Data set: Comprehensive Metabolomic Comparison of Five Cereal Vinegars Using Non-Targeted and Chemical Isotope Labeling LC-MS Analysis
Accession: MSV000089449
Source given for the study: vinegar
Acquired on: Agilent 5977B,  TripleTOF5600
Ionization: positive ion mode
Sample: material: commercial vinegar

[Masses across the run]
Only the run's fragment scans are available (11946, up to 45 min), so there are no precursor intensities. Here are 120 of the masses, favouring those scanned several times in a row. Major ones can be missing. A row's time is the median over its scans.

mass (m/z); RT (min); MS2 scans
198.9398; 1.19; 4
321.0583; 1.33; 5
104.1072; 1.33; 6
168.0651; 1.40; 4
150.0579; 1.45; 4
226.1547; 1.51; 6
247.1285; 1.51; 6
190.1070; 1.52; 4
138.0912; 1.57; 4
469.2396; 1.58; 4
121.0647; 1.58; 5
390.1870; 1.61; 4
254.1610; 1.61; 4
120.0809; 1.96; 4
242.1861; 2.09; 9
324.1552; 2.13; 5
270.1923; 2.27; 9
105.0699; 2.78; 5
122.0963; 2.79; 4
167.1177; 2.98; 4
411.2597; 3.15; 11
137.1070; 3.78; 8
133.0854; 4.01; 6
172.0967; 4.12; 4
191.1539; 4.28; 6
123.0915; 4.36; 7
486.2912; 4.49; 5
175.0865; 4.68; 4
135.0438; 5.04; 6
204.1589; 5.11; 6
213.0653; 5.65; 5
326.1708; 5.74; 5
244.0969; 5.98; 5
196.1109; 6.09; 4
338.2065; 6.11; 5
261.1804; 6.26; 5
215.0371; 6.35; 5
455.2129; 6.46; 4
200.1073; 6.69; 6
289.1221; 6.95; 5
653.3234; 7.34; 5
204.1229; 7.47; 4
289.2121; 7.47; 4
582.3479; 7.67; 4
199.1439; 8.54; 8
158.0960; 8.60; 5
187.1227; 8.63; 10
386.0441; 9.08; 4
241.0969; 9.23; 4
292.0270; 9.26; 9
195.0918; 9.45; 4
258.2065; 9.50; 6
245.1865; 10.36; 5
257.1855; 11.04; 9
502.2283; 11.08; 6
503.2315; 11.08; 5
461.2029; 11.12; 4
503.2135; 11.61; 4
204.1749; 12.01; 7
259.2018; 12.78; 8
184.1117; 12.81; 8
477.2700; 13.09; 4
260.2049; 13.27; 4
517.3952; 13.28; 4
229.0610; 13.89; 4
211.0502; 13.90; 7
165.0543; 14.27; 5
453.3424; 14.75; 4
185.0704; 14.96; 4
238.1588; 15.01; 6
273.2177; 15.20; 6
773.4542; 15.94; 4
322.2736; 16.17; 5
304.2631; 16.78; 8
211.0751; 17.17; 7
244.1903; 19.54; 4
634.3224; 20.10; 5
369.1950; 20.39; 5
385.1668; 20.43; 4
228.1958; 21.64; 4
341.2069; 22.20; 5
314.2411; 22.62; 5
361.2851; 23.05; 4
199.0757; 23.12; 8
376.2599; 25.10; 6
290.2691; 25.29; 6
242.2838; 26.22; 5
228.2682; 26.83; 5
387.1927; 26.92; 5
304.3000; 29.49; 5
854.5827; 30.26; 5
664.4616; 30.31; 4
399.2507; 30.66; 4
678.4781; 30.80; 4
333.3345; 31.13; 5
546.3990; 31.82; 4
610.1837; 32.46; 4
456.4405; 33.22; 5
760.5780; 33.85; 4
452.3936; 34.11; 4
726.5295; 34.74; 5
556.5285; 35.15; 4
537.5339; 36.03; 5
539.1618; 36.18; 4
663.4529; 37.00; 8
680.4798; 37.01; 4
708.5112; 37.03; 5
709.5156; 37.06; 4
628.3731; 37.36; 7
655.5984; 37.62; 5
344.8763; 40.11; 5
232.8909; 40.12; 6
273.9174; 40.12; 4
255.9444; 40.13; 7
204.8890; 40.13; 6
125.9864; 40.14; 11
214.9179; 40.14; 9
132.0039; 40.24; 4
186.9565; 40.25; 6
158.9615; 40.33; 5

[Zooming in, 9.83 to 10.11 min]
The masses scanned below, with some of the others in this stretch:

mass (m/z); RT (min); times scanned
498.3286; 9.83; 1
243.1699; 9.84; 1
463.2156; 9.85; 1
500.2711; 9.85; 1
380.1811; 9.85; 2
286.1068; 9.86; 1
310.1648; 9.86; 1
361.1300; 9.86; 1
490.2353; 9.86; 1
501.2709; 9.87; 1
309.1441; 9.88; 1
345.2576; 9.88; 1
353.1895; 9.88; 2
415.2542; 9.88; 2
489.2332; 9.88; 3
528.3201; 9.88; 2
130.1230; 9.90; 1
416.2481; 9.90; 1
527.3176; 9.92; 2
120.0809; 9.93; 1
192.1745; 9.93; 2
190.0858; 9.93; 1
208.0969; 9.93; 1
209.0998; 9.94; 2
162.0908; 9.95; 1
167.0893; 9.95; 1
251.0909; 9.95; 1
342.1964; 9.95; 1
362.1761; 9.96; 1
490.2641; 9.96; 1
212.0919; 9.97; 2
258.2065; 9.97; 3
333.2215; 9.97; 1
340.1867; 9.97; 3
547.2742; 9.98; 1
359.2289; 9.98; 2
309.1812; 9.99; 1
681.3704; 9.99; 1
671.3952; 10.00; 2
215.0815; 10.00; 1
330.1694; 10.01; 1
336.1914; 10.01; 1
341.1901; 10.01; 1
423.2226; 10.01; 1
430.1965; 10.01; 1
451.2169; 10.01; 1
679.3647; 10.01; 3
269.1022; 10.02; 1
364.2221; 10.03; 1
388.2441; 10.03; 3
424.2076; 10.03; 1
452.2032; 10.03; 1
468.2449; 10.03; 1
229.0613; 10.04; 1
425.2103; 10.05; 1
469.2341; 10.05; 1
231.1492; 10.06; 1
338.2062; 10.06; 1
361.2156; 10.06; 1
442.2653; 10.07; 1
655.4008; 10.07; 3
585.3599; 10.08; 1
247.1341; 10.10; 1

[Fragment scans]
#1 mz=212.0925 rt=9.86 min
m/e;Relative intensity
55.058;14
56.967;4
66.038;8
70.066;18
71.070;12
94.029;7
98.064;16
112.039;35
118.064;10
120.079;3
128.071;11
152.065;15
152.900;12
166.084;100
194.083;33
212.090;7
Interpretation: Mass differences fit H2O to 194.083. Fragments with one fitting formula: 70.066 C4H8N+. Often a marker: 70.066 (proline immonium); isomers are possible. No confident formula. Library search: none.

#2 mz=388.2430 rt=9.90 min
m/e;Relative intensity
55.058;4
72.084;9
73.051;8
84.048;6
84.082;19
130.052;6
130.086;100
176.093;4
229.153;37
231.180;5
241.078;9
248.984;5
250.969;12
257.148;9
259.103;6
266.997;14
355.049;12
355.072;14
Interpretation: Likely siloxane background ion. This scan alone may not settle the call.

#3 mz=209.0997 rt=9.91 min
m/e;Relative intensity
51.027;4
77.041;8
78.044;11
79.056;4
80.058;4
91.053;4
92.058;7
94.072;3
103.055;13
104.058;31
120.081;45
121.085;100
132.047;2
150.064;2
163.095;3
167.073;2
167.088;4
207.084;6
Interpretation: Ion formula C11H14NO3+; adduct and structure open. What was isolated is the M+1 isotope of that ion.

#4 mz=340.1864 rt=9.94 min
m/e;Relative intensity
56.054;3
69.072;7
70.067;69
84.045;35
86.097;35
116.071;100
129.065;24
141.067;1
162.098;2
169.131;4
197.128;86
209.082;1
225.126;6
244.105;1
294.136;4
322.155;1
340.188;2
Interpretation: [M+H]+ of C16H25N3O5; a weak lead is CCC(C)C(NC(=O)C1CCC(=O)N1)C(=O)N1CCCC1C(=O)O or something close to it.
Candidates for C16H25N3O5 [M+H]+, with the chance of each:
CCC(C)C(NC(=O)C1CCC(=O)N1)C(=O)N1CCCC1C(=O)O 0.35
CC(C)CC(NC(=O)C1CCC(=O)N1)C(=O)N1CCCC1C(=O)O 0.11
other 0.54
Fragment ions:
84.045 = C4H6NO+
86.097 = C5H12N+
116.071 = C5H10NO2+
129.065 = C5H9N2O2+
197.128 = C10H17N2O2+
225.126 = C11H17N2O3+
340.188 = C16H26N3O5+ precursor

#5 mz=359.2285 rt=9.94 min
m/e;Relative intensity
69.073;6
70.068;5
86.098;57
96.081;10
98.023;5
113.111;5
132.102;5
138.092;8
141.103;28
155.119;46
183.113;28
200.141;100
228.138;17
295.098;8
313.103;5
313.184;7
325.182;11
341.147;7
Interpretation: Likely formula C16H30N4O5 ([M+H]+, ion C16H31N4O5+). Class: Polypeptides.
Fragment ions:
96.081 = C6H10N+
132.102 = C6H14NO2+
138.092 = C8H12NO+
141.103 = C7H13N2O+
155.119 = C8H15N2O+
183.113 = C9H15N2O2+
200.141 = C9H18N3O2+
228.138 = C15H18NO+

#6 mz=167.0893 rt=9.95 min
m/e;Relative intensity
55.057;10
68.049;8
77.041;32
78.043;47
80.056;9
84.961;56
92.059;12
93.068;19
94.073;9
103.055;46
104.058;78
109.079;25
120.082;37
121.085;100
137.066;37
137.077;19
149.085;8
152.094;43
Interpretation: Ion formula C9H12NO2+; adduct and structure open. What was isolated is the M+1 isotope of that ion.

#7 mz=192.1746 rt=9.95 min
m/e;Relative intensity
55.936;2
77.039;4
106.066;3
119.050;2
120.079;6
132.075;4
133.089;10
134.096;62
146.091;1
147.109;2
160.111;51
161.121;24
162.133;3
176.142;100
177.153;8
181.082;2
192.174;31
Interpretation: Best ion formula, uncertain: C13H22N+. The call may need more than this one scan.

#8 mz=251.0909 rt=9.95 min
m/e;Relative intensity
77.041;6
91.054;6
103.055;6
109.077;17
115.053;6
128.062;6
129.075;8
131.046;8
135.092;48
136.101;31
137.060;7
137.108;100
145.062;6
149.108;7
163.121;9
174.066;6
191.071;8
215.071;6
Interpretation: Ion formula C13H15O5+; adduct and structure open. This ion alone may not settle the call.

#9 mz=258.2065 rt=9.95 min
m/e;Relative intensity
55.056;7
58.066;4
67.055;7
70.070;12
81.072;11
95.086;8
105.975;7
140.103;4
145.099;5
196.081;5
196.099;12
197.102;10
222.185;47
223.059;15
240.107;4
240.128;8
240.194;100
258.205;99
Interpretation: Mass differences fit 2 H2O to 222.185. Fragments with one fitting formula: 95.086 C7H11+, 67.055 C5H7+. No confident formula. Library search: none.

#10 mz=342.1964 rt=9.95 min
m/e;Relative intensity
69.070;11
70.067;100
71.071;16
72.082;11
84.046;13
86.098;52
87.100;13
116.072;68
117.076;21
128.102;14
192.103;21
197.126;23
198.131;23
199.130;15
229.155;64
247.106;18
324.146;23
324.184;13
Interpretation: Fragments with one fitting formula: 69.070 C5H9+. No confident formula. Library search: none.

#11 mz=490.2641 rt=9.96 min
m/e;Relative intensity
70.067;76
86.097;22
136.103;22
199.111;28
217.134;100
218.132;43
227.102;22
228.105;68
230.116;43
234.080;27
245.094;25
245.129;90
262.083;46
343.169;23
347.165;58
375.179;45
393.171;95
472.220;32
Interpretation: Fragments with one fitting formula: 86.097 C5H12N+. Often a marker: 86.097 (leucine or isoleucine immonium); isomers are possible. No confident formula. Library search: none.

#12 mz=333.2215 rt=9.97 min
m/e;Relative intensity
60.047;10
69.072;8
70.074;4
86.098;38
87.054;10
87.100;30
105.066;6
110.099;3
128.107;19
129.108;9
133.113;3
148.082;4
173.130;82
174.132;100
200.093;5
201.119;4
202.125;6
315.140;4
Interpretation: Ion formula C15H30N3O5+; adduct and structure open. What was isolated is the M+1 isotope of that ion.

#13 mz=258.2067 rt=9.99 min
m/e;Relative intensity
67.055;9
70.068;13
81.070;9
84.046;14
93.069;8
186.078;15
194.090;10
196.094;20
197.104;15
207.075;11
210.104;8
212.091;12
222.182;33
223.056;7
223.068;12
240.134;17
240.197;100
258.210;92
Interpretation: Mass differences fit H2O to 240.197. Fragments with one fitting formula: 81.070 C6H9+, 67.055 C5H7+. No confident formula. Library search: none.

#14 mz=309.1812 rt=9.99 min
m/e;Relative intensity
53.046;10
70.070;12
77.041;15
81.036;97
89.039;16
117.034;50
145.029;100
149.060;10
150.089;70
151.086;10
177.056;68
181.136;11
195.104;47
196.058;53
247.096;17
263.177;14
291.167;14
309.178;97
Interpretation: Mass differences fit CH2O2 to 263.177. Fragments with one fitting formula: 89.039 C7H5+. No confident formula. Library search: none.

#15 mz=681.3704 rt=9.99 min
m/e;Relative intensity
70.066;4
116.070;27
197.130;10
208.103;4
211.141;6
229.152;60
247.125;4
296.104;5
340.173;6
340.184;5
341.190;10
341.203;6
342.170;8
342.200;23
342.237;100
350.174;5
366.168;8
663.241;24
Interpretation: Best ion formula, uncertain: C32H51N6O10+. What was isolated is the M+2 isotope of that ion.

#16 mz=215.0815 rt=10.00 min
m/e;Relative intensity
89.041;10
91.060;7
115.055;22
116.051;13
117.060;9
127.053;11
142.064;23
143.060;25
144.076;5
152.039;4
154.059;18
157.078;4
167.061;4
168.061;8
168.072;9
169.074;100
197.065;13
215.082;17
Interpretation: Best ion formula, uncertain: C12H11N2O2+. The call may need more than this one scan.

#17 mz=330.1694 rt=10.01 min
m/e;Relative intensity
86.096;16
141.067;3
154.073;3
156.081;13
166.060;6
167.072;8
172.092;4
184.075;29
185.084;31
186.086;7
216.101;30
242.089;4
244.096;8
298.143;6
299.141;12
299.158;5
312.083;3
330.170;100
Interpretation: Fragments with one fitting formula: 156.081 C11H10N+, 86.096 C5H12N+. No confident formula. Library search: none.

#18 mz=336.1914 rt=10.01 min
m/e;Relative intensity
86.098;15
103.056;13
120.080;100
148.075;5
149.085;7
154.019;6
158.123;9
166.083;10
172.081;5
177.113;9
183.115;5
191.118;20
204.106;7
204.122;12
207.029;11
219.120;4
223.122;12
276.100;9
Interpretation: Ion formula C17H26N3O4+; adduct and structure open. This scan alone may not settle the call.

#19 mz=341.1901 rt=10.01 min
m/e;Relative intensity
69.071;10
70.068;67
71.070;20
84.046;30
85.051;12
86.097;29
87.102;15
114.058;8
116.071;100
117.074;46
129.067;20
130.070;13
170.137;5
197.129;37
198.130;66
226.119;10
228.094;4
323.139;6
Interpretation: Best ion formula, uncertain: C16H26N3O5+. What was isolated is the M+1 isotope of that ion.

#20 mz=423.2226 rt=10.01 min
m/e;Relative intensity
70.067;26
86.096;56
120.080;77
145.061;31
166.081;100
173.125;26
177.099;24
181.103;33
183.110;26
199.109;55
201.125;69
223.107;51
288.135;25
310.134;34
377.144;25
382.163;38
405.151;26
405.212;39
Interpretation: Best ion formula, uncertain: C20H31N4O6+. Class: Polypeptides.
Fragment ions:
86.096 = C5H12N+
145.061 = C5H9N2O3+
177.099 = C5H13N4O3+
183.110 = C4H15N4O4+
199.109 = C9H15N2O3+
201.125 = C9H17N2O3+
223.107 = C11H15N2O3+
288.135 = C15H18N3O3+
310.134 = C18H18N2O3+•
405.212 = C20H29N4O5+ (loss of H2O)

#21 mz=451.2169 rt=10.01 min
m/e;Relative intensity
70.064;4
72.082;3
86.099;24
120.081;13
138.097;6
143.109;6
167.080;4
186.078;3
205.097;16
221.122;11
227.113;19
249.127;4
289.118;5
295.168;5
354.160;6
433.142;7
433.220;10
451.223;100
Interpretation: Ion formula C21H31N4O7+; adduct and structure open. This ion alone may not settle the call.
Fragment ions:
72.082 = C4H10N+
120.081 = C8H10N+
186.078 = C8H12NO4+
205.097 = C11H13N2O2+
221.122 = C16H15N+•
227.113 = C8H19O7+
249.127 = C18H17O+
289.118 = C15H17N2O4+
295.168 = C15H23N2O4+
354.160 = C20H22N2O4+•
451.223 = C21H31N4O7+ precursor

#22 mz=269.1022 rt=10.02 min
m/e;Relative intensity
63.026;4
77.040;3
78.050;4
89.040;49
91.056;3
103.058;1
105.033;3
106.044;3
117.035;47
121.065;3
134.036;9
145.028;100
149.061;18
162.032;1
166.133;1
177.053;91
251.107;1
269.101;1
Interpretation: [M+H]+ of C13H16O6; a weak lead is 1-feruloyl-glycerol, COc1cc(C=CC(=O)OCC(O)CO)ccc1O or something close to it. Class: Cinnamic acids and derivatives.
Candidates for C13H16O6 [M+H]+, with the chance of each:
1-feruloyl-glycerol, COc1cc(C=CC(=O)OCC(O)CO)ccc1O 0.42
other 0.58
Fragment ions:
89.040 = C7H5+
145.028 = C9H5O2+
149.061 = C9H9O2+
269.101 = C13H17O6+ precursor

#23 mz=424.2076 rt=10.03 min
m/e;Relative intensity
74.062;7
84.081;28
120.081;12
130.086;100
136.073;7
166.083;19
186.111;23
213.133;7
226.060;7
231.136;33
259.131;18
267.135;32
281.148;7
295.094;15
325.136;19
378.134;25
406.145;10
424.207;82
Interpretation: Fragments with one fitting formula: 120.081 C8H10N+, 84.081 C5H10N+. Often a marker: 84.081 (lysine or pipecolate immonium); isomers are possible. No confident formula. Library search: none.

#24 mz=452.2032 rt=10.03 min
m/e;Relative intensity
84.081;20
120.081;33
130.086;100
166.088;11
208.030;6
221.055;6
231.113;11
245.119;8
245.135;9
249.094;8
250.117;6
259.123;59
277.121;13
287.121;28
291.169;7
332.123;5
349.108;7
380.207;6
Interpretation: Best ion formula, uncertain: C21H30N3O8+. This ion alone may not settle the call.
Fragment ions:
84.081 = C5H10N+
120.081 = C8H10N+
130.086 = C6H12NO2+
221.055 = C10H9N2O4+
231.113 = C13H15N2O2+
245.119 = C15H17O3+
259.123 = C18H15N2+
277.121 = C14H17N2O4+
332.123 = C16H18N3O5+
380.207 = C20H30NO6+ (loss of CN2O2)

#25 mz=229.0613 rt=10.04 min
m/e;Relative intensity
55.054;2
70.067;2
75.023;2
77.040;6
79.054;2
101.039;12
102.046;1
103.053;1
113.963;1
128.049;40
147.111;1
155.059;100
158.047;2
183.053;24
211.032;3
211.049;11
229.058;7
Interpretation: Likely formula C12H8N2O3 ([M+H]+, ion C12H9N2O3+).

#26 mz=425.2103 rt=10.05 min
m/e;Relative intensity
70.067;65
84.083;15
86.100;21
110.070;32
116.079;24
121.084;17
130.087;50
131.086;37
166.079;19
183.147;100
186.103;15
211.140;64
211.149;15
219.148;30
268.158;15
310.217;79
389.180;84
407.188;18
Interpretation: Fragments with one fitting formula: 131.086 C10H11+. No confident formula. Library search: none.

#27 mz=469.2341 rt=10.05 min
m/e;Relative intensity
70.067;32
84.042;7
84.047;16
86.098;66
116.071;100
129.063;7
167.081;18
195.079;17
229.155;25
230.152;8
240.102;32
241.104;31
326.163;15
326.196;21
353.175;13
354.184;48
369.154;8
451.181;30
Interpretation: Fragments with one fitting formula: 116.071 C5H10NO2+, 86.098 C5H12N+. Often a marker: 86.098 (leucine or isoleucine immonium); isomers are possible. No confident formula. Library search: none.

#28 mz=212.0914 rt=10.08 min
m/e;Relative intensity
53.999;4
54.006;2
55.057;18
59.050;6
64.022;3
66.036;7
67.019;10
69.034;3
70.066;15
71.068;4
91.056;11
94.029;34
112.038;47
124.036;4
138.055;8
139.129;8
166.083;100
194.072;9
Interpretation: Likely formula C10H13NO4 ([M+H]+, ion C10H14NO4+).

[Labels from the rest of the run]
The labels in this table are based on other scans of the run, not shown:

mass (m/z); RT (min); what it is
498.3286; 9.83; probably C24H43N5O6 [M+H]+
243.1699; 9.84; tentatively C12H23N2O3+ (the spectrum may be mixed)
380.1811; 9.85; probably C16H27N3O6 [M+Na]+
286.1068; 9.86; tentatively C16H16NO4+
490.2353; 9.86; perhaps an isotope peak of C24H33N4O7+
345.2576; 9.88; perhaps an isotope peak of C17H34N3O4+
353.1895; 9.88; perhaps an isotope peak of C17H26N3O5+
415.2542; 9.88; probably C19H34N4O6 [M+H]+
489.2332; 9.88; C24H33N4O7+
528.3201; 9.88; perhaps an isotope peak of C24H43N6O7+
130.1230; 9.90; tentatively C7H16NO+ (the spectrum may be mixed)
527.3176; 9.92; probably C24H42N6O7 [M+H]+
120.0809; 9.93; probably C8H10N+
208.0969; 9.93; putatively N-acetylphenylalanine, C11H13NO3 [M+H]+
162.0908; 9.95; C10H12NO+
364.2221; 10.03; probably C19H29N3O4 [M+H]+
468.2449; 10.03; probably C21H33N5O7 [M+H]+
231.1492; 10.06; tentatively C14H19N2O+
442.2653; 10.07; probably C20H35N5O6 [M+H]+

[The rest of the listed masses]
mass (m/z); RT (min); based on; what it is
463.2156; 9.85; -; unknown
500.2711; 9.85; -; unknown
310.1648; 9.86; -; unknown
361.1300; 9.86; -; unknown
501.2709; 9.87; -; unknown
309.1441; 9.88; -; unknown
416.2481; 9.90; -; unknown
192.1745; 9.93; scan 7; tentatively C13H22N+
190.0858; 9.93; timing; probably [M+H-H2O]+ of the molecule that gives 208.0969 (putatively N-acetylphenylalanine)
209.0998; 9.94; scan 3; perhaps an isotope peak of C11H14NO3+
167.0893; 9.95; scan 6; perhaps an isotope peak of C9H12NO2+
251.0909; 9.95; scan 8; probably C13H15O5+
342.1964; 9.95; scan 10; unknown
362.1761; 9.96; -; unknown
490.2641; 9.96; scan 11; unknown
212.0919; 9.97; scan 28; probably C10H13NO4 [M+H]+
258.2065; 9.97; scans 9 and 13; unknown
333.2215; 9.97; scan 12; perhaps an isotope peak of C15H30N3O5+
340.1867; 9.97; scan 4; tentatively CCC(C)C(NC(=O)C1CCC(=O)N1)C(=O)N1CCCC1C(=O)O or an isomer, C16H25N3O5 [M+H]+
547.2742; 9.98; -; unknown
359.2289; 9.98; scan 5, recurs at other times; probably C16H30N4O5 [M+H]+ (perhaps background, or a peak's tail)
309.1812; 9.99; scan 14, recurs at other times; unknown (perhaps background, or a peak's tail)
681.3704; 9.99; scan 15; perhaps an isotope peak of C32H51N6O10+
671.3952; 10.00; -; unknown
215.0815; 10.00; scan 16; tentatively C12H11N2O2+
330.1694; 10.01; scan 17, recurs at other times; unknown (perhaps background, or a peak's tail)
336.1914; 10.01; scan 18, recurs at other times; probably C17H26N3O4+ (perhaps background, or a peak's tail)
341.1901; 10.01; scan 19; perhaps an isotope peak of C16H26N3O5+
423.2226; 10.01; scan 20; tentatively C20H31N4O6+
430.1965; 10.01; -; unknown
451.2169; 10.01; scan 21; probably C21H31N4O7+
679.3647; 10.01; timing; probably [2M+H]+ of the molecule that gives 340.1867 (tentatively CCC(C)C(NC(=O)C1CCC(=O)N1)C(=O)N1CCCC1C(=O)O or an isomer)
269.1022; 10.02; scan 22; tentatively 1-feruloyl-glycerol or an isomer, C13H16O6 [M+H]+
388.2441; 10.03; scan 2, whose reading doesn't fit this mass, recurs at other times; unknown (perhaps background, or a peak's tail)
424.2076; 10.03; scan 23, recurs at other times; unknown (perhaps background, or a peak's tail)
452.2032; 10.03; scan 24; tentatively C21H30N3O8+
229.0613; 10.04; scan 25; probably C12H8N2O3 [M+H]+
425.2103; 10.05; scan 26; unknown
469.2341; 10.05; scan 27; unknown
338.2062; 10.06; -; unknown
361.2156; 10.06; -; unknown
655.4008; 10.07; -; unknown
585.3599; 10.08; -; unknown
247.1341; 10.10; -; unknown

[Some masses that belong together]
- At 9.93 min, 2 masses probably come from one molecule, putatively N-acetylphenylalanine (C11H13NO3): 208.0969 [M+H]+ and 190.0858 [M+H-H2O]+.
- At 9.97 min, 2 masses probably come from one molecule, tentatively CCC(C)C(NC(=O)C1CCC(=O)N1)C(=O)N1CCCC1C(=O)O or an isomer (C16H25N3O5): 340.1867 [M+H]+ and 679.3647 [2M+H]+.